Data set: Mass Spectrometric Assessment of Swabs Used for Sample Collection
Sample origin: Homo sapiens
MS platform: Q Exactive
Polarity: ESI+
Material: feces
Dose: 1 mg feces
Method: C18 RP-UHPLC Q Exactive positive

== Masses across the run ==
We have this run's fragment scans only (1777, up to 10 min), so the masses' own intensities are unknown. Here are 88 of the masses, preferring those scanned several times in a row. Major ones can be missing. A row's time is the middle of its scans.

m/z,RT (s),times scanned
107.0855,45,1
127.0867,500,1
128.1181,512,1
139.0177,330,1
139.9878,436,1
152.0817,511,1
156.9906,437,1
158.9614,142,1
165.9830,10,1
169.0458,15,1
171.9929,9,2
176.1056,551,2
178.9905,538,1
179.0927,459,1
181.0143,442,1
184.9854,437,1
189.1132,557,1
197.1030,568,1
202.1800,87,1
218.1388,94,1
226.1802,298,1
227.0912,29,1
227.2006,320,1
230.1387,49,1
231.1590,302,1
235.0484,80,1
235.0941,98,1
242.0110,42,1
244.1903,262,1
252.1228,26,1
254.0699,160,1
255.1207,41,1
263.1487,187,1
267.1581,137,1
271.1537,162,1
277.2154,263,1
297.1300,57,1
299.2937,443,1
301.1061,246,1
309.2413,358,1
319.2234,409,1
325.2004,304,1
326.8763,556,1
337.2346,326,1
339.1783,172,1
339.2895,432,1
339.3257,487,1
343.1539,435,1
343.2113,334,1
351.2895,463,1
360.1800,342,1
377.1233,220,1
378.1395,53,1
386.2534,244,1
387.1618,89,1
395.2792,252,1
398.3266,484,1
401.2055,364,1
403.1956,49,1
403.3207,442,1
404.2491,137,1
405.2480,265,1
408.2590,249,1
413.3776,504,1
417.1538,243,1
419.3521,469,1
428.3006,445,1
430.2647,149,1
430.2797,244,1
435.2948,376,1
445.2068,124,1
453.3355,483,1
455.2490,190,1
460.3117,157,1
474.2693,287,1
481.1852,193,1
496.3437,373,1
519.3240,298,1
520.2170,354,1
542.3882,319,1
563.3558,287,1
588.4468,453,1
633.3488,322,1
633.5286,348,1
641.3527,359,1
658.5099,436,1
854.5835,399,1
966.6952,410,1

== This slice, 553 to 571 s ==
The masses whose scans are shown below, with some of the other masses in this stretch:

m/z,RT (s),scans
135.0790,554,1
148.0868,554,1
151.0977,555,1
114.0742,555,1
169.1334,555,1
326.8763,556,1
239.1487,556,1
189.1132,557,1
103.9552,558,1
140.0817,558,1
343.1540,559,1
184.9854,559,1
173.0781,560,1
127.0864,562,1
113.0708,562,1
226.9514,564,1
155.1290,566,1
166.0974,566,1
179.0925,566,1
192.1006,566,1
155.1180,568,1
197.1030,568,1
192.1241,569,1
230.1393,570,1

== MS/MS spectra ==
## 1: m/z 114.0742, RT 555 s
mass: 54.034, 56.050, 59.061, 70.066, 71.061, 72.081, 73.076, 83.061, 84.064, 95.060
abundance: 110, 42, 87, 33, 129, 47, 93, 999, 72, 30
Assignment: The ion is C5H9N2O+. The selected precursor is its M+1 isotope peak.

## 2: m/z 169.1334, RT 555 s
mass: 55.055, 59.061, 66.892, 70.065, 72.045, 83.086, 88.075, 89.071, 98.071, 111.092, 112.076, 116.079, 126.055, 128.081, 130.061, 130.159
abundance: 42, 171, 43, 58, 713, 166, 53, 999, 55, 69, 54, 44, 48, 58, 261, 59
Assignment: Ion C9H17N2O+, likely [M+H]+ of C9H16N2O; structure open.
Peak assignments:
- m/z 55.055 C4H7+ (loss of C5H10N2O)
- m/z 59.061 C2H7N2+ (loss of C7H10O)
- m/z 70.065 C4H8N+ (loss of C5H9NO)
- m/z 72.045 C3H6NO+ (loss of C6H11N)
- m/z 83.086 C6H11+ (loss of C3H6N2O)
- m/z 88.075 C4H10NO+ (loss of C5H7N)
- m/z 89.071 C3H9N2O+ (loss of C6H8)
- m/z 111.092 C6H11N2+ (loss of C3H6O)
- m/z 112.076 C6H10NO+ (loss of C3H7N)

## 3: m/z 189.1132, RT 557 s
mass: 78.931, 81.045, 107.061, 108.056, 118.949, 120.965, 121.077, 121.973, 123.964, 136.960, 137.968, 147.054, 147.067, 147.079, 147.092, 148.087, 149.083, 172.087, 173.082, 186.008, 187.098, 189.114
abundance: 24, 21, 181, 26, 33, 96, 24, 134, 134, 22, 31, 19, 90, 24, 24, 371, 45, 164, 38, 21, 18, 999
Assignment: The ion is C10H13N4+.
Peak assignments:
- m/z 81.045 C4H5N2+ (loss of C6H8N2)
- m/z 107.061 C6H7N2+ (loss of C4H6N2)
- m/z 108.056 C5H6N3+ (loss of C5H7N)
- m/z 121.077 C7H9N2+ (loss of C3H4N2)
- m/z 147.067 C7H7N4+ (loss of C3H6)
- m/z 147.092 C9H11N2+ (loss of CH2N2)
- m/z 148.087 C8H10N3+ (loss of C2H3N)
- m/z 149.083 C7H9N4+ (loss of C3H4)
- m/z 172.087 C10H10N3+ (loss of NH3)
- m/z 173.082 C9H9N4+ (loss of CH4)
- m/z 189.114 C10H13N4+ (precursor)

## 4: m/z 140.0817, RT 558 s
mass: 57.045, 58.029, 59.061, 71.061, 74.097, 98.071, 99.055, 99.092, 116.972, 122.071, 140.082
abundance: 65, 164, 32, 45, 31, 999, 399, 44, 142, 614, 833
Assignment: The ion is C6H10N3O+.
Peak assignments:
- m/z 57.045 C2H5N2+ (loss of C4H5NO)
- m/z 58.029 C2H4NO+ (loss of C4H6N2)
- m/z 71.061 C3H7N2+ (loss of C3H3NO)
- m/z 98.071 C4H8N3+ (loss of C2H2O)
- m/z 99.055 C4H7N2O+ (loss of C2H3N)
- m/z 122.071 C6H8N3+ (loss of H2O)
- m/z 140.082 C6H10N3O+ (precursor)

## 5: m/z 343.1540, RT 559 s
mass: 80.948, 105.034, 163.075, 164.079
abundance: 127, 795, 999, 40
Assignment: Likely Di(propylene glycol) dibenzoate, CC(COCC(C)OC(=O)c1ccccc1)OC(=O)c1ccccc1 or a close isomer (C20H22O5, [M+H]+). Class: Benzene and substituted derivatives.
Peak assignments:
- m/z 105.034 C7H5O+
- m/z 163.075 C10H11O2+ (loss of C10H12O3)
Structure candidates for C20H22O5 [M+H]+, most likely first:
- Di(propylene glycol) dibenzoate, CC(COCC(C)OC(=O)c1ccccc1)OC(=O)c1ccccc1, p=0.30
- 2-(2-benzoyloxypropoxy)propyl benzoate, CC(COC(=O)c1ccccc1)OCC(C)OC(=O)c1ccccc1, p=0.11
- 3-(3-benzoyloxypropoxy)propyl benzoate, O=C(OCCCOCCCOC(=O)c1ccccc1)c1ccccc1, p=0.10
- 2-(1-benzoyloxypropan-2-yloxy)propyl benzoate, CC(COC(=O)c1ccccc1)OC(C)COC(=O)c1ccccc1, p=0.09
- other, p=0.40

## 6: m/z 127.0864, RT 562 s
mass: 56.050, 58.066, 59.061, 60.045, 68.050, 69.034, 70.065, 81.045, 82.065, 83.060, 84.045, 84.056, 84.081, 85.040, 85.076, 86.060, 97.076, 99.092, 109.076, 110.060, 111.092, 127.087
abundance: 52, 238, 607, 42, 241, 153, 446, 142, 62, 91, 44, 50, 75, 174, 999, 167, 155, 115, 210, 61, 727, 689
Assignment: Ion C6H11N2O+, likely [M+H]+ of C6H10N2O; structure open.
Peak assignments:
- m/z 56.050 C3H6N+ (loss of C3H5NO)
- m/z 58.066 C3H8N+ (loss of C3H3NO)
- m/z 59.061 C2H7N2+ (loss of C4H4O)
- m/z 60.045 C2H6NO+ (loss of C4H5N)
- m/z 68.050 C4H6N+ (loss of C2H5NO)
- m/z 69.034 C4H5O+ (loss of C2H6N2)
- m/z 70.065 C4H8N+ (loss of C2H3NO)
- m/z 81.045 C4H5N2+ (loss of C2H6O)
- m/z 82.065 C5H8N+ (loss of CH3NO)
- m/z 83.060 C4H7N2+ (loss of C2H4O)
- m/z 84.045 C4H6NO+ (loss of C2H5N)
- m/z 84.081 C5H10N+ (loss of HNCO)
- m/z 85.040 C3H5N2O+ (loss of C3H6)
- m/z 85.076 C4H9N2+ (loss of C2H2O)
- m/z 86.060 C4H8NO+ (loss of C2H3N)
- m/z 97.076 C5H9N2+ (loss of CH2O)
- m/z 99.092 C5H11N2+ (loss of CO)
- m/z 109.076 C6H9N2+ (loss of H2O)
- m/z 110.060 C6H8NO+ (loss of NH3)
- m/z 127.087 C6H11N2O+ (precursor)

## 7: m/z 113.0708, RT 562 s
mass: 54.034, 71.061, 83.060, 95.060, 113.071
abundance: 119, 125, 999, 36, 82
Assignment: The ion is C5H9N2O+.
Peak assignments:
- m/z 54.034 C3H4N+ (loss of C2H5NO)
- m/z 71.061 C3H7N2+ (loss of C2H2O)
- m/z 83.060 C4H7N2+ (loss of CH2O)
- m/z 113.071 C5H9N2O+ (precursor)
Structure candidates for C5H8N2O [M+H]+, most likely first:
- 2H-pyrimidin-1-ylmethanol, OCN1C=CC=NC1, p=0.17
- N#CCCN1COC1 (in silico), p=0.03
- other, p=0.80

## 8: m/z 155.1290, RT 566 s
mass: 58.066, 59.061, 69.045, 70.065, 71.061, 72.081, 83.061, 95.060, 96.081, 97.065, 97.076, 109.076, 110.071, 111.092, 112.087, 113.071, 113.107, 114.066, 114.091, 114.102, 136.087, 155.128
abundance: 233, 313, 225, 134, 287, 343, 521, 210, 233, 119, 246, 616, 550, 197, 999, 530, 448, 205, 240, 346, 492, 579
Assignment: The ion is C7H15N4+.
Peak assignments:
- m/z 58.066 C3H8N+ (loss of C4H7N3)
- m/z 59.061 C2H7N2+ (loss of C5H8N2)
- m/z 69.045 C3H5N2+ (loss of C4H10N2)
- m/z 70.065 C4H8N+ (loss of C3H7N3)
- m/z 71.061 C3H7N2+ (loss of C4H8N2)
- m/z 72.081 C4H10N+ (loss of C3H5N3)
- m/z 83.061 C4H7N2+ (loss of C3H8N2)
- m/z 95.060 C5H7N2+ (loss of C2H8N2)
- m/z 96.081 C6H10N+ (loss of CH5N3)
- m/z 97.076 C5H9N2+ (loss of C2H6N2)
- m/z 109.076 C6H9N2+ (loss of CH6N2)
- m/z 110.071 C5H8N3+ (loss of C2H7N)
- m/z 111.092 C6H11N2+ (loss of CH4N2)
- m/z 112.087 C5H10N3+ (loss of C2H5N)
- m/z 113.107 C6H13N2+ (loss of CH2N2)
- m/z 114.102 C5H12N3+ (loss of C2H3N)
- m/z 155.128 C7H15N4+ (precursor)

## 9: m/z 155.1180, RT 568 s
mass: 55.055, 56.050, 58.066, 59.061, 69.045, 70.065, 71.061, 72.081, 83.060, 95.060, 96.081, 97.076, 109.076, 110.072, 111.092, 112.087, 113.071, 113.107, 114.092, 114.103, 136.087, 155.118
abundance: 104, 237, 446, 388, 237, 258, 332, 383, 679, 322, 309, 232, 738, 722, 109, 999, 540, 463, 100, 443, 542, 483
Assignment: Best ion formula, uncertain: C8H15N2O+.
Peak assignments:
- m/z 55.055 C4H7+ (loss of C4H8N2O)
- m/z 56.050 C3H6N+ (loss of C5H9NO)
- m/z 58.066 C3H8N+ (loss of C5H7NO)
- m/z 59.061 C2H7N2+ (loss of C6H8O)
- m/z 69.045 C3H5N2+ (loss of C5H10O)
- m/z 70.065 C4H8N+ (loss of C4H7NO)
- m/z 71.061 C3H7N2+ (loss of C5H8O)
- m/z 72.081 C4H10N+ (loss of C4H5NO)
- m/z 83.060 C4H7N2+ (loss of C4H8O)
- m/z 95.060 C5H7N2+ (loss of C3H8O)
- m/z 96.081 C6H10N+ (loss of C2H5NO)
- m/z 97.076 C5H9N2+ (loss of C3H6O)
- m/z 109.076 C6H9N2+ (loss of C2H6O)
- m/z 111.092 C6H11N2+ (loss of C2H4O)
- m/z 113.071 C5H9N2O+ (loss of C3H6)
- m/z 113.107 C6H13N2+ (loss of C2H2O)
- m/z 114.092 C6H12NO+ (loss of C2H3N)
- m/z 155.118 C8H15N2O+ (precursor)

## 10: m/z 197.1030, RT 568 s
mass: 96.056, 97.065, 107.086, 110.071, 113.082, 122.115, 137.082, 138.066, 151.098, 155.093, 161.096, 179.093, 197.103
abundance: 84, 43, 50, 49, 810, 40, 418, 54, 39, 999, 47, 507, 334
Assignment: Ion C8H13N4O2+, likely [M+H]+ of C8H12N4O2; structure open.
Peak assignments:
- m/z 96.056 C4H6N3+ (loss of C4H7NO2)
- m/z 97.065 C6H9O+ (loss of C2H4N4O)
- m/z 110.071 C5H8N3+ (loss of C3H5NO2)
- m/z 113.082 C4H9N4+ (loss of C4H4O2)
- m/z 137.082 C6H9N4+ (loss of C2H4O2)
- m/z 138.066 C6H8N3O+ (loss of C2H5NO)
- m/z 155.093 C6H11N4O+ (loss of C2H2O)
- m/z 179.093 C8H11N4O+ (loss of H2O)
- m/z 197.103 C8H13N4O2+ (precursor)

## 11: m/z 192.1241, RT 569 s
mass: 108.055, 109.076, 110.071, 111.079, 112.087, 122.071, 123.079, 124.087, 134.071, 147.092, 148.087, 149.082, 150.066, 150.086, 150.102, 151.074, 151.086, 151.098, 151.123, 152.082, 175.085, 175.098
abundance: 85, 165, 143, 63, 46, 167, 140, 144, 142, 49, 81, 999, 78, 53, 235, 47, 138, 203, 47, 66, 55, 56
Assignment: The ion is C9H14N5+.
Peak assignments:
- m/z 108.055 C5H6N3+ (loss of C4H8N2)
- m/z 109.076 C6H9N2+ (loss of C3H5N3)
- m/z 110.071 C5H8N3+ (loss of C4H6N2)
- m/z 112.087 C5H10N3+ (loss of C4H4N2)
- m/z 122.071 C6H8N3+ (loss of C3H6N2)
- m/z 123.079 C6H9N3+•
- m/z 124.087 C6H10N3+ (loss of C3H4N2)
- m/z 134.071 C7H8N3+ (loss of C2H6N2)
- m/z 148.087 C8H10N3+ (loss of CH4N2)
- m/z 149.082 C7H9N4+ (loss of C2H5N)
- m/z 150.102 C8H12N3+ (loss of CH2N2)
- m/z 151.086 C6H9N5+•
- m/z 151.098 C7H11N4+ (loss of C2H3N)
- m/z 175.098 C9H11N4+ (loss of NH3)

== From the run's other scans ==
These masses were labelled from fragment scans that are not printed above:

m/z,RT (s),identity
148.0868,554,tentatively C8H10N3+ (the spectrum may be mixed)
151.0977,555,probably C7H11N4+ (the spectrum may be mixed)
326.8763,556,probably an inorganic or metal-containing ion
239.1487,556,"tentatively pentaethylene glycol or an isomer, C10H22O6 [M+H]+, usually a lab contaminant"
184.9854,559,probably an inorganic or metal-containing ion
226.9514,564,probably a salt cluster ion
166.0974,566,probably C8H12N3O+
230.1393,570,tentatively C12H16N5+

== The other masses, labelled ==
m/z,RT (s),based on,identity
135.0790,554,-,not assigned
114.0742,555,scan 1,perhaps an isotope peak of C5H9N2O+
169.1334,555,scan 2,probably C9H16N2O [M+H]+
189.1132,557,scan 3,C10H13N4+
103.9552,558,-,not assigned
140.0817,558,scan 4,C6H10N3O+
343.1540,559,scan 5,"likely Di(propylene glycol) dibenzoate or an isomer, C20H22O5 [M+H]+, usually a lab contaminant"
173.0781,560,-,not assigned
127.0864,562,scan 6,probably C6H10N2O [M+H]+
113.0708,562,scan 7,C5H9N2O+
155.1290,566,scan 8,C7H15N4+
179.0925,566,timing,probably [M+H-H2O]+ of the molecule that gives 197.1030 (C8H12N4O2)
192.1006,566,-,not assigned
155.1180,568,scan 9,tentatively C8H15N2O+
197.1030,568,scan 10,probably C8H12N4O2 [M+H]+
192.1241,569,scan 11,C9H14N5+

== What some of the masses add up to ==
- At 568 s, 2 masses probably come from one molecule, C8H12N4O2: 197.1030 [M+H]+ and 179.0925 [M+H-H2O]+.